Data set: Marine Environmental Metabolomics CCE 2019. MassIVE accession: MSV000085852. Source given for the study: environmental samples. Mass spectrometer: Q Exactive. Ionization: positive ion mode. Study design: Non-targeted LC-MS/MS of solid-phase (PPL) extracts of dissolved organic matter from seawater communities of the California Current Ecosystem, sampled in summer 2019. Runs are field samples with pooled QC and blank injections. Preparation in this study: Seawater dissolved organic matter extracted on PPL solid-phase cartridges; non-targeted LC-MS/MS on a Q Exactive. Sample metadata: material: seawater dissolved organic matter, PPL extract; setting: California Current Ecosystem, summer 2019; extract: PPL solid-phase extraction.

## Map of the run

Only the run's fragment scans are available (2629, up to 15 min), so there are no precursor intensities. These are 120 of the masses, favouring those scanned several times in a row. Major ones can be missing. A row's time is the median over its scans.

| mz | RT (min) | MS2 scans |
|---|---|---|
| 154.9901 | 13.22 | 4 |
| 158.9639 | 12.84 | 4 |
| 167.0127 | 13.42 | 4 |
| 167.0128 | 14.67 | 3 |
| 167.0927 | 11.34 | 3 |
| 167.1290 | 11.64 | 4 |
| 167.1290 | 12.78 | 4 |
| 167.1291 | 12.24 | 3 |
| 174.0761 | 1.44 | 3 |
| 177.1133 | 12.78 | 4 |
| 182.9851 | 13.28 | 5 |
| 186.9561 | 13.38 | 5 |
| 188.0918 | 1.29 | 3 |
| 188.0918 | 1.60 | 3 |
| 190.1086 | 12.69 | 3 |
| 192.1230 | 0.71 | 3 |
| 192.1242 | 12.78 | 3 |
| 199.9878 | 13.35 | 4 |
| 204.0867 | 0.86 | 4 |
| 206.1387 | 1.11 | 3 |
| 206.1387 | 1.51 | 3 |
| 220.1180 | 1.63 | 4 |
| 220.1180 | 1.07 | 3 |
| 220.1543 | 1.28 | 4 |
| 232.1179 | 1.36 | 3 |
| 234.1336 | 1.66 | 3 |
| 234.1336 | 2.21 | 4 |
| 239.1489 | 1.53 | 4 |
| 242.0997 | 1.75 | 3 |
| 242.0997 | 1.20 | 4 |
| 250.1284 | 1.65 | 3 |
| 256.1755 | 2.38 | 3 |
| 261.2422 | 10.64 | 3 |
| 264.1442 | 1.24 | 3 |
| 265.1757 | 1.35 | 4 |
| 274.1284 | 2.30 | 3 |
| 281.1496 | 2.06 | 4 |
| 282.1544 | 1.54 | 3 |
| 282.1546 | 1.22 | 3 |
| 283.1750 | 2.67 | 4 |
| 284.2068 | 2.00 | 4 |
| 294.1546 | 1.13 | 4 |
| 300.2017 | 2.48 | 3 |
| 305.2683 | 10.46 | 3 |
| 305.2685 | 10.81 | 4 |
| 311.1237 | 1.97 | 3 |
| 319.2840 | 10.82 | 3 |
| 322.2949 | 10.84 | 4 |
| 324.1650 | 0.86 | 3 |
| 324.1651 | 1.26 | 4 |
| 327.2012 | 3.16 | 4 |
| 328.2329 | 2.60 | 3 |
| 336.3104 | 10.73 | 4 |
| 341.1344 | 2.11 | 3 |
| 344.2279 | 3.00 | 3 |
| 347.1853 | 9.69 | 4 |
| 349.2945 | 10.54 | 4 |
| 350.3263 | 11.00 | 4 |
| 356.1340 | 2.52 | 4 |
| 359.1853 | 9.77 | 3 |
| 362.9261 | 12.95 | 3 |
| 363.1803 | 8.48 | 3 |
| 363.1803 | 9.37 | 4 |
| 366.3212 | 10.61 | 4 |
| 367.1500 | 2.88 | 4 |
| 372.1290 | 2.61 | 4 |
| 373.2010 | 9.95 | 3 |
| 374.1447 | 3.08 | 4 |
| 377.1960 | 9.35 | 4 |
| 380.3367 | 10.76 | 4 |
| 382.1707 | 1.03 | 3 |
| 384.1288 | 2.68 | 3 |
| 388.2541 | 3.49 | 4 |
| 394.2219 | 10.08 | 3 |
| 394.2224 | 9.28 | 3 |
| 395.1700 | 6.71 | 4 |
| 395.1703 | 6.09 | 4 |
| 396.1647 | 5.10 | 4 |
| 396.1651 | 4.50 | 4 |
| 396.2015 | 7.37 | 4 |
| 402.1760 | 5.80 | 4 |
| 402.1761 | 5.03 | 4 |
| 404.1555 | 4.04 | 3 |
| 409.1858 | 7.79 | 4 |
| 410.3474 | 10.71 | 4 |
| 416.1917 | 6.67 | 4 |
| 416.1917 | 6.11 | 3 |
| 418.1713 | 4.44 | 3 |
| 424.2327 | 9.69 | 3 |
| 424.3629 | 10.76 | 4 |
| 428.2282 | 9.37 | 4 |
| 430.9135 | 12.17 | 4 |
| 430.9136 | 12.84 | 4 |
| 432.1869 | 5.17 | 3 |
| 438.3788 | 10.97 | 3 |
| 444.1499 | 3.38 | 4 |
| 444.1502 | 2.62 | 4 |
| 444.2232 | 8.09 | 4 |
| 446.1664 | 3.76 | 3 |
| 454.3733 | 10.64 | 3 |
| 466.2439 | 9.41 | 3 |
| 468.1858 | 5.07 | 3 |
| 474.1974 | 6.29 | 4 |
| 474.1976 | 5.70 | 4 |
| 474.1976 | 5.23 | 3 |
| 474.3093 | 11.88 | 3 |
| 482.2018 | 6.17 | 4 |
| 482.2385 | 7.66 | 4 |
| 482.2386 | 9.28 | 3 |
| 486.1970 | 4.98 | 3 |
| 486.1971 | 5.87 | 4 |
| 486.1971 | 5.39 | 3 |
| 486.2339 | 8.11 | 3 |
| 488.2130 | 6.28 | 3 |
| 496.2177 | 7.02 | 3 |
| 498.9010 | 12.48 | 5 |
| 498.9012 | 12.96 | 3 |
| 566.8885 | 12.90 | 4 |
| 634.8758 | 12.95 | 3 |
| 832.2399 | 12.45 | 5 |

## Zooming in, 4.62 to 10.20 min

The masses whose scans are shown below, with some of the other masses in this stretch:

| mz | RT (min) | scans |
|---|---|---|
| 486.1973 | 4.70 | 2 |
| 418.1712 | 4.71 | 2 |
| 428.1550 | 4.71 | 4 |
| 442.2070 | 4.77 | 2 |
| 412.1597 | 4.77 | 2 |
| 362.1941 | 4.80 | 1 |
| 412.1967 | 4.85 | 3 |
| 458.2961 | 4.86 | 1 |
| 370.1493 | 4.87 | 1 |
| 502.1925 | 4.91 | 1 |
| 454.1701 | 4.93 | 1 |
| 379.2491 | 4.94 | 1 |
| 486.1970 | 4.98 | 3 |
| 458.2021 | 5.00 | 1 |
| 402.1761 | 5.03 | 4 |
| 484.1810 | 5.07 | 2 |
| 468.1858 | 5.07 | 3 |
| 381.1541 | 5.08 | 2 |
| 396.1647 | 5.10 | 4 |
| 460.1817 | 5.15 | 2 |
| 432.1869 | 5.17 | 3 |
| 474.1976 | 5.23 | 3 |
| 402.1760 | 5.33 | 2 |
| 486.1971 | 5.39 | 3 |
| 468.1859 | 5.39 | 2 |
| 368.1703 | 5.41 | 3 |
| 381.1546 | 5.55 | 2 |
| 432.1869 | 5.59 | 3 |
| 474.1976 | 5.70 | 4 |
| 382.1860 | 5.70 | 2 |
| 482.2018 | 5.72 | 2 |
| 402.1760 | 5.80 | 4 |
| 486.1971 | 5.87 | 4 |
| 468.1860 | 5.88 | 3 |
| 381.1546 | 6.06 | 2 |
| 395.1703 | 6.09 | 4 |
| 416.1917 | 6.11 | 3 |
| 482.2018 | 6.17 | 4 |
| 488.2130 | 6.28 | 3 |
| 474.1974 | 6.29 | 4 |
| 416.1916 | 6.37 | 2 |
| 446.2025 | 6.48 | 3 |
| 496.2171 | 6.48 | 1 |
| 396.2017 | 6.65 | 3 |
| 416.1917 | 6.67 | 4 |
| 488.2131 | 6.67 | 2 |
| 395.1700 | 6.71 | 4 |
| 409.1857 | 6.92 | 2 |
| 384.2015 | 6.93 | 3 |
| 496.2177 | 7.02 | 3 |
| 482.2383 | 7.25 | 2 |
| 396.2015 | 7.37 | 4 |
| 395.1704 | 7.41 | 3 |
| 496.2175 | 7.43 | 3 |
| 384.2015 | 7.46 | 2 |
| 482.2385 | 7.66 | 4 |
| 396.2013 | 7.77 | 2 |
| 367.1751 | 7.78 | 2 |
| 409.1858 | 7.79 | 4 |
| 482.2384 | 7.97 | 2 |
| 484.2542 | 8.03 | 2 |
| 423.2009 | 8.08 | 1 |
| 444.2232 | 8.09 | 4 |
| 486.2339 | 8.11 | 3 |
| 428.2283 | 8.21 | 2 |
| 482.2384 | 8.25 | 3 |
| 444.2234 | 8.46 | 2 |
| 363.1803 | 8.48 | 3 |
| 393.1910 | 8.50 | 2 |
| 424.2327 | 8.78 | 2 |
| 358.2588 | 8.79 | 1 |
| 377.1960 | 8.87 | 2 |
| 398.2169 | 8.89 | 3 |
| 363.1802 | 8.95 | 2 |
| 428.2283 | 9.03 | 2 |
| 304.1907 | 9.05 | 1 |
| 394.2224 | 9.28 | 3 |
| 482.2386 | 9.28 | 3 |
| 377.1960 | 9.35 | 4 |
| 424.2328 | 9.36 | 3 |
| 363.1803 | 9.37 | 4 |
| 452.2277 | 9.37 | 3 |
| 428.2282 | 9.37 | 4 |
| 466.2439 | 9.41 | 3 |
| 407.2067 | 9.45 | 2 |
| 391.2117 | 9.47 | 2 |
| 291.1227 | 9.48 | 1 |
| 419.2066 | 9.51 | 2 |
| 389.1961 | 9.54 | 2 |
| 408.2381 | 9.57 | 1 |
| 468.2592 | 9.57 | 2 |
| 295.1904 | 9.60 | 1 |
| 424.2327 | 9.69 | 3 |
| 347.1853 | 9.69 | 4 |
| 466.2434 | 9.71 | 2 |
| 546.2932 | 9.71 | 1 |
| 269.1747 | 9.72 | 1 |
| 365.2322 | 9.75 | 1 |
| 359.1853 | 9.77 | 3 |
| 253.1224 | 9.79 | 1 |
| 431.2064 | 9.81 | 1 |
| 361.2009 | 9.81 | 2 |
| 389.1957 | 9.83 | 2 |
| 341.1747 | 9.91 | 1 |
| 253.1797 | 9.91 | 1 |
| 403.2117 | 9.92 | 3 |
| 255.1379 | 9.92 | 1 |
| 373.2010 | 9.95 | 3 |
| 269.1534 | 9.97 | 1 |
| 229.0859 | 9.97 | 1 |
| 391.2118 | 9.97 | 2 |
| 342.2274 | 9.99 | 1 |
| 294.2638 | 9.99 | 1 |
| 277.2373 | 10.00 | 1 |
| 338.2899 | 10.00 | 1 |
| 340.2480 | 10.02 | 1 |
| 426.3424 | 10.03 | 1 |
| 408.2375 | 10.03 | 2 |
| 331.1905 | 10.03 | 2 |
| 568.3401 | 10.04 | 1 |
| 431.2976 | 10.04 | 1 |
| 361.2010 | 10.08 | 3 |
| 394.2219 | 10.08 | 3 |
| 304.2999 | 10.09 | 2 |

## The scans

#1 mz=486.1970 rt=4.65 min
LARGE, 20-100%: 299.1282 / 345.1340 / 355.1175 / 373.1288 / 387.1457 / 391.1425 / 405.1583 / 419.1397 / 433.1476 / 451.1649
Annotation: The ion is C22H32NO11+.

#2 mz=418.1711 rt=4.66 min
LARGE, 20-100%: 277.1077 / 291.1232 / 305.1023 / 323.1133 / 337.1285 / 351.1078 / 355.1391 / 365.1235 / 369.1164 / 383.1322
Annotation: C18H28NO10+; most likely C18H24O10 as [M+NH4]+. No structure assigned.
Peaks: 277.1077 = C15H17O5+; 291.1232 = C16H19O5+; 305.1023 = C16H17O6+; 323.1133 = C16H19O7+; 337.1285 = C17H21O7+; 351.1078 = C17H19O8+; 355.1391 = C17H23O8+ (loss of CH5NO2); 365.1235 = C18H21O8+ (loss of 2 H2O + NH3)

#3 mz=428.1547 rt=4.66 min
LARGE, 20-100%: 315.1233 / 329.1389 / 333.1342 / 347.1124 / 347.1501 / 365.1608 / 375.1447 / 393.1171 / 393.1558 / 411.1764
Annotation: C19H26NO10+; most likely C19H22O10 as [M+NH4]+. No structure assigned.
Peaks: 315.1233 = C18H19O5+; 333.1342 = C18H21O6+ (loss of CH5NO4)

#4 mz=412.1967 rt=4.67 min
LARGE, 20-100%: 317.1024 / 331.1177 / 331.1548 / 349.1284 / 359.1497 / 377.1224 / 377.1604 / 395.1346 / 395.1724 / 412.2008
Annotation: Losses from the precursor: NH3 to 395.1724, H2O + NH3 to 377.1604.

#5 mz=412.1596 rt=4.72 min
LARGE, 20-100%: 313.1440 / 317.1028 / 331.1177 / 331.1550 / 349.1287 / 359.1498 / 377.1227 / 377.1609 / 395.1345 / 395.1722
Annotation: C19H26NO9+; most likely C19H22O9 as [M+NH4]+. No structure assigned.
Peaks: 317.1028 = C17H17O6+; 331.1177 = C18H19O6+; 349.1287 = C18H21O7+ (loss of CH5NO2); 395.1345 = C19H23O9+ (loss of NH3)

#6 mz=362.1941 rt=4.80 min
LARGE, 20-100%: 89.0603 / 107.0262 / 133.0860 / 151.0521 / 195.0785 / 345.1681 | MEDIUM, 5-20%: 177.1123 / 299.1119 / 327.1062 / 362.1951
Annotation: Tentatively OCCOCCOCCOCCOCCOCCOCCCl (C14H29ClO7, [M+NH4]+).
Ranked candidates for C14H29ClO7 [M+NH4]+: OCCOCCOCCOCCOCCOCCOCCCl 0.61; something else 0.39
Peaks: 89.0603 = C4H9O2+; 107.0262 = C4H8ClO+; 133.0860 = C6H13O3+; 151.0521 = C6H12ClO2+; 177.1123 = C8H17O4+; 195.0785 = C8H16ClO3+; 345.1681 = C14H30ClO7+ (loss of NH3); 362.1951 = precursor

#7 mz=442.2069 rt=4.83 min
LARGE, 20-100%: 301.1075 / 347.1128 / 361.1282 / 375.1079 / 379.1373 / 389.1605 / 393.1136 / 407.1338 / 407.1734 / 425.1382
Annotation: C21H32NO9+; most likely C21H28O9 as [M+NH4]+. No structure assigned.

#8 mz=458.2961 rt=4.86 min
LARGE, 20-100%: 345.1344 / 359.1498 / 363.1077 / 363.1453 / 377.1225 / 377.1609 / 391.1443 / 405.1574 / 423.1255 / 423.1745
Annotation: The ion is C20H44NO10+. This scan alone may not settle the call. Some main peaks are unassigned, so the spectrum may be mixed.

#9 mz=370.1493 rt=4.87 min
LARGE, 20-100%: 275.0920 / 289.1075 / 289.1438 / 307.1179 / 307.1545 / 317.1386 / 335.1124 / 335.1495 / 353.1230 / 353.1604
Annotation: The ion is C17H24NO8+.
Peaks: 275.0920 = C15H15O5+; 289.1075 = C16H17O5+; 307.1179 = C16H19O6+ (loss of CH5NO2); 353.1230 = C17H21O8+ (loss of NH3)

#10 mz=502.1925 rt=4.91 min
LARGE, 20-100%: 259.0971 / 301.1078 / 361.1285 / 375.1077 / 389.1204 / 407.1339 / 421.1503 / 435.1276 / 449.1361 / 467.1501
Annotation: The ion is C22H32NO12+.

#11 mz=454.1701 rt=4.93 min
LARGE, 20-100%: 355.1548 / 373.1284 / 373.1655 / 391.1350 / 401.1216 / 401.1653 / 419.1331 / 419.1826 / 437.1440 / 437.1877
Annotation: Ion formula probably C21H28NO10+.

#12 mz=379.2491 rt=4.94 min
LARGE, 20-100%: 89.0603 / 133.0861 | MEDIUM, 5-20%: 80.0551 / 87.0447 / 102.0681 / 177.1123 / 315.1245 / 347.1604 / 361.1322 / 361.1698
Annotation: Ion formula probably C22H35O5+.
Peaks: 87.0447 = C4H7O2+

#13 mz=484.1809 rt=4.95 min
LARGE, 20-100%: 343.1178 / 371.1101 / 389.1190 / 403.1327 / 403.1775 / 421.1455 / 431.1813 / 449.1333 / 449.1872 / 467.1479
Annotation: Ion formula probably C22H30NO11+. This scan alone may not settle the call.

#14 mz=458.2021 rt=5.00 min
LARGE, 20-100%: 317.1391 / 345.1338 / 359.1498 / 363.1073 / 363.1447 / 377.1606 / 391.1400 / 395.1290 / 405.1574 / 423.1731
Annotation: C21H32NO10+; most likely C21H28O10 as [M+NH4]+. No structure assigned.

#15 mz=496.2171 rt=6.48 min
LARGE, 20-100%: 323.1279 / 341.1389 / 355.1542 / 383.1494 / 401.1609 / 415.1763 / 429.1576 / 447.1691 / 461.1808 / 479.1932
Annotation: C24H34NO10+; most likely C24H30O10 as [M+NH4]+. No structure assigned.
Peaks: 355.1542 = C21H23O5+; 383.1494 = C22H23O6+; 401.1609 = C22H25O7+; 415.1763 = C23H27O7+; 461.1808 = C24H29O9+ (loss of H2O + NH3); 479.1932 = C24H31O10+ (loss of NH3)

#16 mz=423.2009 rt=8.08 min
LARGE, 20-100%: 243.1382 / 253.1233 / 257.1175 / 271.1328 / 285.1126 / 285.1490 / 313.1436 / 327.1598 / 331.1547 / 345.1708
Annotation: C22H31O8+; most likely C22H30O8 as [M+H]+. No structure assigned.
Peaks: 243.1382 = C16H19O2+; 257.1175 = C16H17O3+; 271.1328 = C17H19O3+; 285.1490 = C18H21O3+; 313.1436 = C19H21O4+; 327.1598 = C20H23O4+; 331.1547 = C19H23O5+ (loss of C3H8O3); 345.1708 = C20H25O5+ (loss of C2H6O3)

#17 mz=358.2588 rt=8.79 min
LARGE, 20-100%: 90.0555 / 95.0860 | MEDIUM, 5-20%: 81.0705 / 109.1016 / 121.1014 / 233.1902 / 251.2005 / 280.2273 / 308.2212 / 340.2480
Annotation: C19H36NO5+; most likely C19H35NO5 as [M+H]+. No structure assigned.
Peaks: 81.0705 = C6H9+; 90.0555 = C3H8NO2+; 95.0860 = C7H11+; 109.1016 = C8H13+; 121.1014 = C9H13+; 233.1902 = C16H25O+; 251.2005 = C16H27O2+; 280.2273 = C17H30NO2+ (loss of C2H6O3)

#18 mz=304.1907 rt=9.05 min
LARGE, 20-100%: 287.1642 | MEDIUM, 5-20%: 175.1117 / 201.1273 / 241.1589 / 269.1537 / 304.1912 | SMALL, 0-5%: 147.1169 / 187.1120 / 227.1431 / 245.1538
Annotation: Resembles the [M+NH4]+ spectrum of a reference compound (CC1=CC(=O)CC2C1CCC(C)C21COC(c2ccoc2)C1=O, m/z 332.1856); the precursor differs by -CO. (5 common, 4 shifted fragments) Likely C18H22O3, observed as [M+NH4]+. The scaffold is a hypothesis.
Peaks: 147.1169 = C11H15+; 175.1117 = C12H15O+; 187.1120 = C13H15O+; 201.1273 = C14H17O+; 227.1431 = C16H19O+ (loss of C2H7NO2); 241.1589 = C17H21O+ (loss of CH5NO2); 269.1537 = C18H21O2+ (loss of H2O + NH3); 287.1642 = C18H23O3+ (loss of NH3); 304.1912 = precursor

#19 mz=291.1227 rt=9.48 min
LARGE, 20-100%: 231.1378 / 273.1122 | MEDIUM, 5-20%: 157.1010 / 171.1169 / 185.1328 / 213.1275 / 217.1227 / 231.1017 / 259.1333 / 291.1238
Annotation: C16H19O5+; most likely C16H18O5 as [M+H]+. No structure assigned.
Peaks: 157.1010 = C12H13+; 171.1169 = C13H15+; 185.1328 = C14H17+; 213.1275 = C15H17O+ (loss of CH2O4); 217.1227 = C14H17O2+ (loss of C2H2O3); 231.1017 = C14H15O3+ (loss of C2H4O2); 273.1122 = C16H17O4+ (loss of H2O); 291.1238 = precursor

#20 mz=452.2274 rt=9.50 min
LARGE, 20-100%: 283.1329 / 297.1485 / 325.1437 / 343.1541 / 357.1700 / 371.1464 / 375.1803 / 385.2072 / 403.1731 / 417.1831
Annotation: C23H34NO8+; most likely C23H30O8 as [M+NH4]+. No structure assigned.
Peaks: 325.1437 = C20H21O4+; 343.1541 = C20H23O5+; 357.1700 = C21H25O5+; 375.1803 = C21H27O6+ (loss of C2H7NO2)

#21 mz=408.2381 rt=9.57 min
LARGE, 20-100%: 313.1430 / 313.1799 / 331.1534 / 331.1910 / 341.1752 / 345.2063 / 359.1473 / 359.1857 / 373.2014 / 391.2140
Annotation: C22H34NO6+; most likely C22H30O6 as [M+NH4]+. No structure assigned.
Peaks: 313.1799 = C20H25O3+; 331.1910 = C20H27O4+ (loss of C2H7NO2); 341.1752 = C21H25O4+; 345.2063 = C21H29O4+ (loss of CH5NO2); 359.1857 = C21H27O5+; 373.2014 = C22H29O5+ (loss of H2O + NH3); 391.2140 = C22H31O6+ (loss of NH3)

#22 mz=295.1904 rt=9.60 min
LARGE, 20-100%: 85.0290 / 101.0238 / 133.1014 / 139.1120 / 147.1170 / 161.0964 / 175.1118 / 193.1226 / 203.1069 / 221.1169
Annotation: C17H27O4+; most likely C17H26O4 as [M+H]+. No structure assigned.
Peaks: 85.0290 = C4H5O2+; 101.0238 = C4H5O3+; 133.1014 = C10H13+; 139.1120 = C9H15O+; 147.1170 = C11H15+; 161.0964 = C11H13O+; 175.1118 = C12H15O+; 193.1226 = C12H17O2+

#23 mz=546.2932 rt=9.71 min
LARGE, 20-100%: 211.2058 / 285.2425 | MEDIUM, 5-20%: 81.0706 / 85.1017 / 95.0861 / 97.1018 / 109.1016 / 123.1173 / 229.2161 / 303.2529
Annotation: Tentatively the lipid SQMG 14:0 (C23H44O11S, [M+NH4]+).
Peaks: 81.0706 = C6H9+; 85.1017 = C6H13+; 95.0861 = C7H11+; 97.1018 = C7H13+; 109.1016 = C8H13+; 123.1173 = C9H15+; 211.2058 = C14H27O+; 229.2161 = C14H29O2+; 285.2425 = C17H33O3+

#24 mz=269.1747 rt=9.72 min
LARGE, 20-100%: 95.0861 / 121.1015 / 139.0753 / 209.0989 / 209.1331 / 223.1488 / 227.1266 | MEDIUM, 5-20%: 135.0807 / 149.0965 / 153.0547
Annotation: C15H25O4+; most likely C15H24O4 as [M+H]+. No structure assigned.
Peaks: 95.0861 = C7H11+; 121.1015 = C9H13+; 135.0807 = C9H11O+; 139.0753 = C8H11O2+; 149.0965 = C10H13O+; 153.0547 = C8H9O3+

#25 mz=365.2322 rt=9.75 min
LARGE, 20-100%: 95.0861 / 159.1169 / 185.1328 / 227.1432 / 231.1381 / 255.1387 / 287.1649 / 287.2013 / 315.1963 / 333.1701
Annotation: C21H33O5+; most likely C21H32O5 as [M+H]+. No structure assigned.
Peaks: 95.0861 = C7H11+; 159.1169 = C12H15+; 185.1328 = C14H17+; 231.1381 = C15H19O2+; 287.1649 = C18H23O3+; 287.2013 = C19H27O2+ (loss of C2H6O3); 315.1963 = C20H27O3+

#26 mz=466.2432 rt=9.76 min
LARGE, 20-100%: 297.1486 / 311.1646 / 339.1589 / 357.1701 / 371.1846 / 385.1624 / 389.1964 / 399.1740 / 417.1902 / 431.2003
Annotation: The ion is C24H36NO8+.
Peaks: 357.1701 = C21H25O5+; 389.1964 = C22H29O6+ (loss of C2H7NO2)

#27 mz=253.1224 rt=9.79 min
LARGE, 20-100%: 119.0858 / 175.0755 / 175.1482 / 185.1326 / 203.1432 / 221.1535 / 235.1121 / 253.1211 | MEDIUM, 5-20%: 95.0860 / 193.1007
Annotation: Losses from the precursor: H2O to 235.1121, C6H6 to 175.0755. Fragments with one fitting formula: 119.0858 C9H11+, 95.0860 C7H11+.

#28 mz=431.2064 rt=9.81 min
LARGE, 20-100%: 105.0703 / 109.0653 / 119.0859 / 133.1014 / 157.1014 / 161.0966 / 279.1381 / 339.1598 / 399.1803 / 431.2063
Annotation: Ion formula probably C24H31O7+.
Peaks: 105.0703 = C8H9+; 109.0653 = C7H9O+; 119.0859 = C9H11+; 133.1014 = C10H13+; 157.1014 = C12H13+; 161.0966 = C11H13O+; 279.1381 = C19H19O2+; 339.1598 = C21H23O4+ (loss of C3H8O3); 399.1803 = C23H27O6+ (loss of CH4O); 431.2063 = precursor

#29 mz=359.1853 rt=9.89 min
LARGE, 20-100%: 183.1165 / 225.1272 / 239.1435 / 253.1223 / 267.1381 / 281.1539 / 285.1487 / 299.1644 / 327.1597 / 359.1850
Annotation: The ion is C21H27O5+.
Peaks: 183.1165 = C14H15+; 225.1272 = C16H17O+; 239.1435 = C17H19O+; 253.1223 = C17H17O2+; 267.1381 = C18H19O2+ (loss of C3H8O3); 281.1539 = C19H21O2+ (loss of C2H6O3); 285.1487 = C18H21O3+ (loss of C3H6O2); 299.1644 = C19H23O3+ (loss of C2H4O2); 327.1597 = C20H23O4+ (loss of CH4O); 359.1850 = precursor

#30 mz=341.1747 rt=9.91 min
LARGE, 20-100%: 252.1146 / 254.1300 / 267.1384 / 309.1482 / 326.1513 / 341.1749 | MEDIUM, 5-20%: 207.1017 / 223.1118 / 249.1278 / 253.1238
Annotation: The ion is C21H25O4+.
Peaks: 207.1017 = C12H15O3+; 223.1118 = C16H15O+; 249.1278 = C18H17O+ (loss of C3H8O3); 252.1146 = C17H16O2+•; 253.1238 = C17H17O2+ (loss of C4H8O2); 254.1300 = C17H18O2+•; 267.1384 = C18H19O2+ (loss of C3H6O2); 326.1513 = C20H22O4+•; 341.1749 = precursor

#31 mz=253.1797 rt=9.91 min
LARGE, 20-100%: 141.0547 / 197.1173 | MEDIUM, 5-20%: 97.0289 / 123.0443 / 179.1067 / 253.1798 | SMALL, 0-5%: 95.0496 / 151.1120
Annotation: The ion is C15H25O3+.
Peaks: 95.0496 = C6H7O+; 97.0289 = C5H5O2+; 123.0443 = C7H7O2+; 141.0547 = C7H9O3+; 179.1067 = C11H15O2+ (loss of C4H10O); 197.1173 = C11H17O3+ (loss of C4H8); 253.1798 = precursor

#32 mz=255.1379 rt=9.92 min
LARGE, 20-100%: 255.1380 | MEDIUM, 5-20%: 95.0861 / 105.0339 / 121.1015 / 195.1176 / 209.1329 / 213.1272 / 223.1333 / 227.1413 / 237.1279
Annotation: The ion is C17H19O2+.
Peaks: 95.0861 = C7H11+; 105.0339 = C7H5O+; 121.1015 = C9H13+; 195.1176 = C15H15+ (loss of C2H4O2); 209.1329 = C16H17+ (loss of CH2O2); 213.1272 = C15H17O+ (loss of C2H2O); 237.1279 = C17H17O+ (loss of H2O); 255.1380 = precursor

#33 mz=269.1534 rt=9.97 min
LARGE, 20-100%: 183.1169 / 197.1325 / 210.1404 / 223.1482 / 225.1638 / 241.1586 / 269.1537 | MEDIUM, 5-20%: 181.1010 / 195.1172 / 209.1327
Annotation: The ion is C18H21O2+.
Peaks: 181.1010 = C14H13+ (loss of C4H8O2); 183.1169 = C14H15+ (loss of C4H6O2); 195.1172 = C15H15+ (loss of C3H6O2); 197.1325 = C15H17+ (loss of C3H4O2); 209.1327 = C16H17+ (loss of C2H4O2); 210.1404 = C16H18+•; 223.1482 = C17H19+ (loss of CH2O2); 225.1638 = C17H21+ (loss of CO2); 241.1586 = C17H21O+ (loss of CO); 269.1537 = precursor

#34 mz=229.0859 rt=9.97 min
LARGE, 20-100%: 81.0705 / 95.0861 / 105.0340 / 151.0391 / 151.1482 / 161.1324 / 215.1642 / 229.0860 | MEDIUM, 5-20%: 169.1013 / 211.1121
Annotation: C14H13O3+; most likely C14H12O3 as [M+H]+. No structure assigned.
Peaks: 81.0705 = C6H9+; 105.0340 = C7H5O+; 151.0391 = C8H7O3+ (loss of C6H6); 229.0860 = precursor

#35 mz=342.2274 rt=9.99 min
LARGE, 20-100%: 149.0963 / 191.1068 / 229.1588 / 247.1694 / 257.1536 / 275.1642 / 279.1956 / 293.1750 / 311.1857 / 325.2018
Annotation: The ion is C18H32NO5+.
Peaks: 149.0963 = C10H13O+; 229.1588 = C16H21O+; 247.1694 = C16H23O2+; 257.1536 = C17H21O2+; 275.1642 = C17H23O3+; 279.1956 = C17H27O3+ (loss of CH5NO2); 293.1750 = C17H25O4+; 311.1857 = C17H27O5+ (loss of CH5N); 325.2018 = C18H29O5+ (loss of NH3)

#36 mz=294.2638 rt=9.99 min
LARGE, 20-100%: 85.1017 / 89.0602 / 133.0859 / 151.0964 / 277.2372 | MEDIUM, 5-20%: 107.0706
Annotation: C15H36NO4+; most likely C15H32O4 as [M+NH4]+. No structure assigned.
Ranked candidates for C15H32O4 [M+NH4]+: 2-[2-(2-nonoxyethoxy)ethoxy]ethanol, CCCCCCCCCOCCOCCOCCO 0.45; 2-[2-[2-(7-methyloctoxy)ethoxy]ethoxy]ethanol, CC(C)CCCCCCOCCOCCOCCO 0.04; something else 0.51
Peaks: 85.1017 = C6H13+; 107.0706 = C4H11O3+; 151.0964 = C6H15O4+

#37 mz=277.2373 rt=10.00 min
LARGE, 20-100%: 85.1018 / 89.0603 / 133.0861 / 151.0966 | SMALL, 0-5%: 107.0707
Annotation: Appears at about the same time as scan 36, and the two masses fit one molecule, C15H32O4, as [M+NH4]+ there and [M+H]+ here. That would make the ion C15H33O4+.
Peaks: 85.1018 = C6H13+; 151.0966 = C6H15O4+

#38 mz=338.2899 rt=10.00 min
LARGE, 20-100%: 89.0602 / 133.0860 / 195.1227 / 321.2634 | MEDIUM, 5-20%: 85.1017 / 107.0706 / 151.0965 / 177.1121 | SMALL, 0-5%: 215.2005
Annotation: C17H40NO5+; most likely C17H36O5 as [M+NH4]+. No structure assigned.
Ranked candidates for C17H36O5 [M+NH4]+: 2-[2-[2-(2-nonoxyethoxy)ethoxy]ethoxy]ethanol, CCCCCCCCCOCCOCCOCCOCCO 0.34; 2-[2-[2-[2-(7-methyloctoxy)ethoxy]ethoxy]ethoxy]ethanol, CC(C)CCCCCCOCCOCCOCCOCCO 0.06; something else 0.60
Peaks: 85.1017 = C6H13+; 107.0706 = C4H11O3+; 151.0965 = C6H15O4+; 195.1227 = C8H19O5+

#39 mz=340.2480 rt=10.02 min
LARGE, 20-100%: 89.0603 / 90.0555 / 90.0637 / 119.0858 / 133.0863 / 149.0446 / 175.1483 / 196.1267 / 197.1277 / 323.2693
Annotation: The ion is C19H34NO4+.
Peaks: 90.0555 = C3H8NO2+; 119.0858 = C9H11+; 175.1483 = C13H19+

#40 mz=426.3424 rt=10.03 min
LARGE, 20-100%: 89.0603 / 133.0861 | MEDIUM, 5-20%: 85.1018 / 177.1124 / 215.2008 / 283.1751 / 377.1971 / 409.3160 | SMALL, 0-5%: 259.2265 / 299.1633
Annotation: C21H48NO7+; most likely C21H44O7 as [M+NH4]+. No structure assigned.
Ranked candidates for C21H44O7 [M+NH4]+: CCCCCCCCCOCCOCCOCCOCCOCCOCCO 0.27; something else 0.73
Peaks: 85.1018 = C6H13+; 89.0603 = C4H9O2+; 133.0861 = C6H13O3+; 177.1124 = C8H17O4+; 215.2008 = C13H27O2+; 283.1751 = C12H27O7+; 409.3160 = C21H45O7+ (loss of NH3)

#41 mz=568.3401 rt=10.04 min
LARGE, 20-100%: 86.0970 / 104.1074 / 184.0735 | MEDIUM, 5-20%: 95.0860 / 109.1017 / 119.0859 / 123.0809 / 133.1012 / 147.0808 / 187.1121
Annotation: Lipid: LPC 22:6 (C30H50NO7P, [M+H]+).
Peaks: 86.0970 = C5H12N+; 95.0860 = C7H11+; 104.1074 = C5H14NO+; 109.1017 = C8H13+; 119.0859 = C9H11+; 123.0809 = C8H11O+; 133.1012 = C10H13+; 147.0808 = C10H11O+; 184.0735 = C5H15NO4P+; 187.1121 = C13H15O+

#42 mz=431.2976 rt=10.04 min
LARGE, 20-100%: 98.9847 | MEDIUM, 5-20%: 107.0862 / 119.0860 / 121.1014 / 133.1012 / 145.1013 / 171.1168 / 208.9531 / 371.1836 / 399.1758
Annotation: Comes out with scan 40, and the two masses fit one molecule, C21H44O7, as [M+NH4]+ there and [M+Na]+ here. The ion is then C21H44NaO7+.
Peaks: 107.0862 = C8H11+; 119.0860 = C9H11+; 121.1014 = C9H13+; 133.1012 = C10H13+; 145.1013 = C11H13+; 171.1168 = C13H15+

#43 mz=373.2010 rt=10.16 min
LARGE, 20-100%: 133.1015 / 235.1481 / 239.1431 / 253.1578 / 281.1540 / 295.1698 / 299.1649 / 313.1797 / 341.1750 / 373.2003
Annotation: The ion is C22H29O5+.
Peaks: 133.1015 = C10H13+; 235.1481 = C18H19+; 239.1431 = C17H19O+; 281.1540 = C19H21O2+ (loss of C3H8O3); 295.1698 = C20H23O2+ (loss of C2H6O3); 299.1649 = C19H23O3+ (loss of C3H6O2); 341.1750 = C21H25O4+ (loss of CH4O); 373.2003 = precursor

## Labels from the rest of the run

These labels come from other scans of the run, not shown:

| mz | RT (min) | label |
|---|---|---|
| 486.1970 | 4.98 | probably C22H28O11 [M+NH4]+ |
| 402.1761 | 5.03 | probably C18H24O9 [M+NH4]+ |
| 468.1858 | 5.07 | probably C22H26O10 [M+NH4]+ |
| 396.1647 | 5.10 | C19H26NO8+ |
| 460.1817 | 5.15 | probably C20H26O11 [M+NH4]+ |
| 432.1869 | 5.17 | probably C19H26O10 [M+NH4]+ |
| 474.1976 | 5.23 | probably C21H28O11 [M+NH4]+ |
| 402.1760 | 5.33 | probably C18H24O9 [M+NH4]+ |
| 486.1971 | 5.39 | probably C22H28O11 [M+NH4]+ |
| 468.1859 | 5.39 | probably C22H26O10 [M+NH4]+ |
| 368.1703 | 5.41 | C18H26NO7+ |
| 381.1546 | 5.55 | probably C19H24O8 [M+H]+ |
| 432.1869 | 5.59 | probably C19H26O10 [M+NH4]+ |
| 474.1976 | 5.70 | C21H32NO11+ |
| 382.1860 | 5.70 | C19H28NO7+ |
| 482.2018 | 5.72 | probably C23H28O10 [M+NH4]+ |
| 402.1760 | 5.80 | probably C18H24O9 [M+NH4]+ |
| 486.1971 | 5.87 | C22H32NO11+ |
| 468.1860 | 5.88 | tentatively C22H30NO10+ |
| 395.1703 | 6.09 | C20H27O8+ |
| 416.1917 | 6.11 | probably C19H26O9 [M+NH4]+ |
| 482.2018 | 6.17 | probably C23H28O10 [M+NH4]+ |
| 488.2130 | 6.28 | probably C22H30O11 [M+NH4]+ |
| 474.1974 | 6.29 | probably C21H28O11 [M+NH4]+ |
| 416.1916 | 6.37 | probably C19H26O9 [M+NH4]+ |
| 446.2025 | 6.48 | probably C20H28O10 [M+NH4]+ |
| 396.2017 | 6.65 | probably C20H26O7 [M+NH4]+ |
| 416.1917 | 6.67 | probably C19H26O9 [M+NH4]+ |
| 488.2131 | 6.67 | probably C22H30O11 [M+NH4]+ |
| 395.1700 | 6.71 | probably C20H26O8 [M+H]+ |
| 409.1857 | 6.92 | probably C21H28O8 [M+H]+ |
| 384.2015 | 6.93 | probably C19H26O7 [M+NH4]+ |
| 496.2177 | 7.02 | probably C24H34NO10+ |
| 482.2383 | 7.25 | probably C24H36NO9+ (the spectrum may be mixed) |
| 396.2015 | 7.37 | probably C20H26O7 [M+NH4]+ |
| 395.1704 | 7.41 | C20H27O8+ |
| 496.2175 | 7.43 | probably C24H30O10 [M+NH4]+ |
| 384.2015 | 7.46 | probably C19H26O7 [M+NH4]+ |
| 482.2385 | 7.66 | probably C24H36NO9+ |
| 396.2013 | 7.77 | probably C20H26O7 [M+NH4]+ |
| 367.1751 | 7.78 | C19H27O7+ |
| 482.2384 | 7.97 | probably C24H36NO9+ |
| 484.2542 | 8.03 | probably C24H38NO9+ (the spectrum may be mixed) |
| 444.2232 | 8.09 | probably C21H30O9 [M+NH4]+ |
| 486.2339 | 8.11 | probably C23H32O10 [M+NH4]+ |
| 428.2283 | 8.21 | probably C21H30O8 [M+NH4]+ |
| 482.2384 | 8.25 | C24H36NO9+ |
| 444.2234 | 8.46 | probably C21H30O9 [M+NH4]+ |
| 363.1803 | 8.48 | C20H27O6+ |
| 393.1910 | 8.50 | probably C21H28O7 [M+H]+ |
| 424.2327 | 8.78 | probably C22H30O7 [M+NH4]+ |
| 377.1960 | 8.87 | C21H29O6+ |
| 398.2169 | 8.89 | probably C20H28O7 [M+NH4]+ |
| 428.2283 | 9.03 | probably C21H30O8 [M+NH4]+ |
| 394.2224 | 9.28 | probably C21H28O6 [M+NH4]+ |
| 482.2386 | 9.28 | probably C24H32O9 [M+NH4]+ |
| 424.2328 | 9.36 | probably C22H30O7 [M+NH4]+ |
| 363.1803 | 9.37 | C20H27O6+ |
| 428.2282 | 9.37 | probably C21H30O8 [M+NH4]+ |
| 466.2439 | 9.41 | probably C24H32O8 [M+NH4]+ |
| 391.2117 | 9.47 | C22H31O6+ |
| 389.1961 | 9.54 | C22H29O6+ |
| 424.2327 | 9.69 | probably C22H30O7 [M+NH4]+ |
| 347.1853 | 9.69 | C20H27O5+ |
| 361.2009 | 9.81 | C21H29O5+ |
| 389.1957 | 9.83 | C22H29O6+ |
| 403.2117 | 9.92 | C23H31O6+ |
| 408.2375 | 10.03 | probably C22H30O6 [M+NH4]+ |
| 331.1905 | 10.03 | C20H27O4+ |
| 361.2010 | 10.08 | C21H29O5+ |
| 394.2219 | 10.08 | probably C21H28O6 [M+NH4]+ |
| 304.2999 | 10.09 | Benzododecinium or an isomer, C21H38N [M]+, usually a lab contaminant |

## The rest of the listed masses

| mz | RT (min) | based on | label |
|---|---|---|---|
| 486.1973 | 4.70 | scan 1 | probably C22H32NO11+ |
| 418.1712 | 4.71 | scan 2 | probably C18H24O10 [M+NH4]+ |
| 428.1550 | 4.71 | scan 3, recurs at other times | probably C19H22O10 [M+NH4]+ (perhaps background, or a peak's tail) |
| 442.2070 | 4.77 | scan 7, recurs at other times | probably C21H28O9 [M+NH4]+ (perhaps background, or a peak's tail) |
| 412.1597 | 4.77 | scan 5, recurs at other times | probably C19H22O9 [M+NH4]+ (perhaps background, or a peak's tail) |
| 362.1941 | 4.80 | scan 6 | tentatively OCCOCCOCCOCCOCCOCCOCCCl, C14H29ClO7 [M+NH4]+, usually a lab contaminant |
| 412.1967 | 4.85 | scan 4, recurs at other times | unlabelled (perhaps background, or a peak's tail) |
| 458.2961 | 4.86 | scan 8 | probably C20H44NO10+ (the spectrum may be mixed) |
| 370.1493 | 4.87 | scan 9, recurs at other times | C17H24NO8+ (perhaps background, or a peak's tail) |
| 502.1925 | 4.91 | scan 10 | probably C22H32NO12+ |
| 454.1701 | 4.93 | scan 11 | tentatively C21H28NO10+ |
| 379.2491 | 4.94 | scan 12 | tentatively C22H35O5+ |
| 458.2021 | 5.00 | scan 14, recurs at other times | probably C21H28O10 [M+NH4]+ (perhaps background, or a peak's tail) |
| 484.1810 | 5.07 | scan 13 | tentatively C22H30NO11+ |
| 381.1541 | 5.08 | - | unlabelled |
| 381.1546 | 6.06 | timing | probably [M+H-H2O]+ of the molecule that gives 416.1917 (C19H26O9) |
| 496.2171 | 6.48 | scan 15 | probably C24H30O10 [M+NH4]+ |
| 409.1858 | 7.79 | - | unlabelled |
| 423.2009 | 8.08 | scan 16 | probably C22H30O8 [M+H]+ |
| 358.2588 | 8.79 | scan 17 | probably C19H35NO5 [M+H]+ |
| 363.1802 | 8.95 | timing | probably [M+H-H2O]+ of the molecule that gives 398.2169 (C20H28O7) |
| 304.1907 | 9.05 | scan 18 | probably C18H22O3 [M+NH4]+ |
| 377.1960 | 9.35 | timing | probably [M+H]+ of the molecule that gives 394.2224 (C21H28O6) |
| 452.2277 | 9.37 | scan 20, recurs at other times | probably C23H30O8 [M+NH4]+ (perhaps background, or a peak's tail) |
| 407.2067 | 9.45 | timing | probably [M+H]+ of the molecule that gives 424.2328 (C22H30O7) |
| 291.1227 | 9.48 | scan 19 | probably C16H18O5 [M+H]+ |
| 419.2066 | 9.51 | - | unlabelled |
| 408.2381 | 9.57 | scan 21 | probably C22H30O6 [M+NH4]+ |
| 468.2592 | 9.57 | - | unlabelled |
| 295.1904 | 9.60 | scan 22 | probably C17H26O4 [M+H]+ |
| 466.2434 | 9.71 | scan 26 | C24H36NO8+ |
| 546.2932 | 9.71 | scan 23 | tentatively SQMG 14:0, C23H44O11S [M+NH4]+ |
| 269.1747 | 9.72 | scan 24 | probably C15H24O4 [M+H]+ |
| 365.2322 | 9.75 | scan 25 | probably C21H32O5 [M+H]+ |
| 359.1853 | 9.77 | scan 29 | C21H27O5+ |
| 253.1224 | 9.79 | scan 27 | unlabelled |
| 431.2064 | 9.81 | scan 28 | tentatively C24H31O7+ |
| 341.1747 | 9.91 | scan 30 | C21H25O4+ |
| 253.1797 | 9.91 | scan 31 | C15H25O3+ |
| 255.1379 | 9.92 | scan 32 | C17H19O2+ |
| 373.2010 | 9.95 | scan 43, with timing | probably [M+H-H2O]+ of the molecule that gives 408.2375 (C22H30O6) |
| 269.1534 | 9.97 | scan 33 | C18H21O2+ |
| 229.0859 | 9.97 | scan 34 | probably C14H12O3 [M+H]+ |
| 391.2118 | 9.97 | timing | probably [M+H]+ of the molecule that gives 408.2375 (C22H30O6) |
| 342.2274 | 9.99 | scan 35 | C18H32NO5+ |
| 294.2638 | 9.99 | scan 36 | probably C15H32O4 [M+NH4]+, in a PEG-type series, so probably a contaminant |
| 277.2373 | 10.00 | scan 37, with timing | probably [M+H]+ of the molecule that gives 294.2638 (C15H32O4), in a PEG-type series, so probably a contaminant |
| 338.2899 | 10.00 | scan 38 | probably C17H36O5 [M+NH4]+, in a PEG-type series, so probably a contaminant |
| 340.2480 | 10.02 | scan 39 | C19H34NO4+ |
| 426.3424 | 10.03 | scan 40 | probably C21H44O7 [M+NH4]+, in a PEG-type series, so probably a contaminant |
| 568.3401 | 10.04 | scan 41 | LPC 22:6, C30H50NO7P [M+H]+ |
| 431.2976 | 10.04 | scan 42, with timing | probably [M+Na]+ of the molecule that gives 426.3424 (C21H44O7), in a PEG-type series, so probably a contaminant |

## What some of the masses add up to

- At 6.11 min, 2 masses probably come from one molecule, C19H26O9: 416.1917 [M+NH4]+ and 381.1546 [M+H-H2O]+.
- At 8.89 min, 2 masses probably come from one molecule, C20H28O7: 398.2169 [M+NH4]+ and 363.1802 [M+H-H2O]+.
- At 9.28 min, 2 masses probably come from one molecule, C21H28O6: 394.2224 [M+NH4]+ and 377.1960 [M+H]+.
- At 9.36 min, 2 masses probably come from one molecule, C22H30O7: 424.2328 [M+NH4]+ and 407.2067 [M+H]+.
- At 9.99 min, 2 masses probably come from one molecule, C15H32O4, in a PEG-type series, so probably a contaminant: 294.2638 [M+NH4]+ and 277.2373 [M+H]+.
- At 10.03 min, 2 masses probably come from one molecule, C21H44O7, in a PEG-type series, so probably a contaminant: 426.3424 [M+NH4]+ and 431.2976 [M+Na]+.
- At 10.03 min, 3 masses probably come from one molecule, C22H30O6: 408.2375 [M+NH4]+, 391.2118 [M+H]+ and 373.2010 [M+H-H2O]+.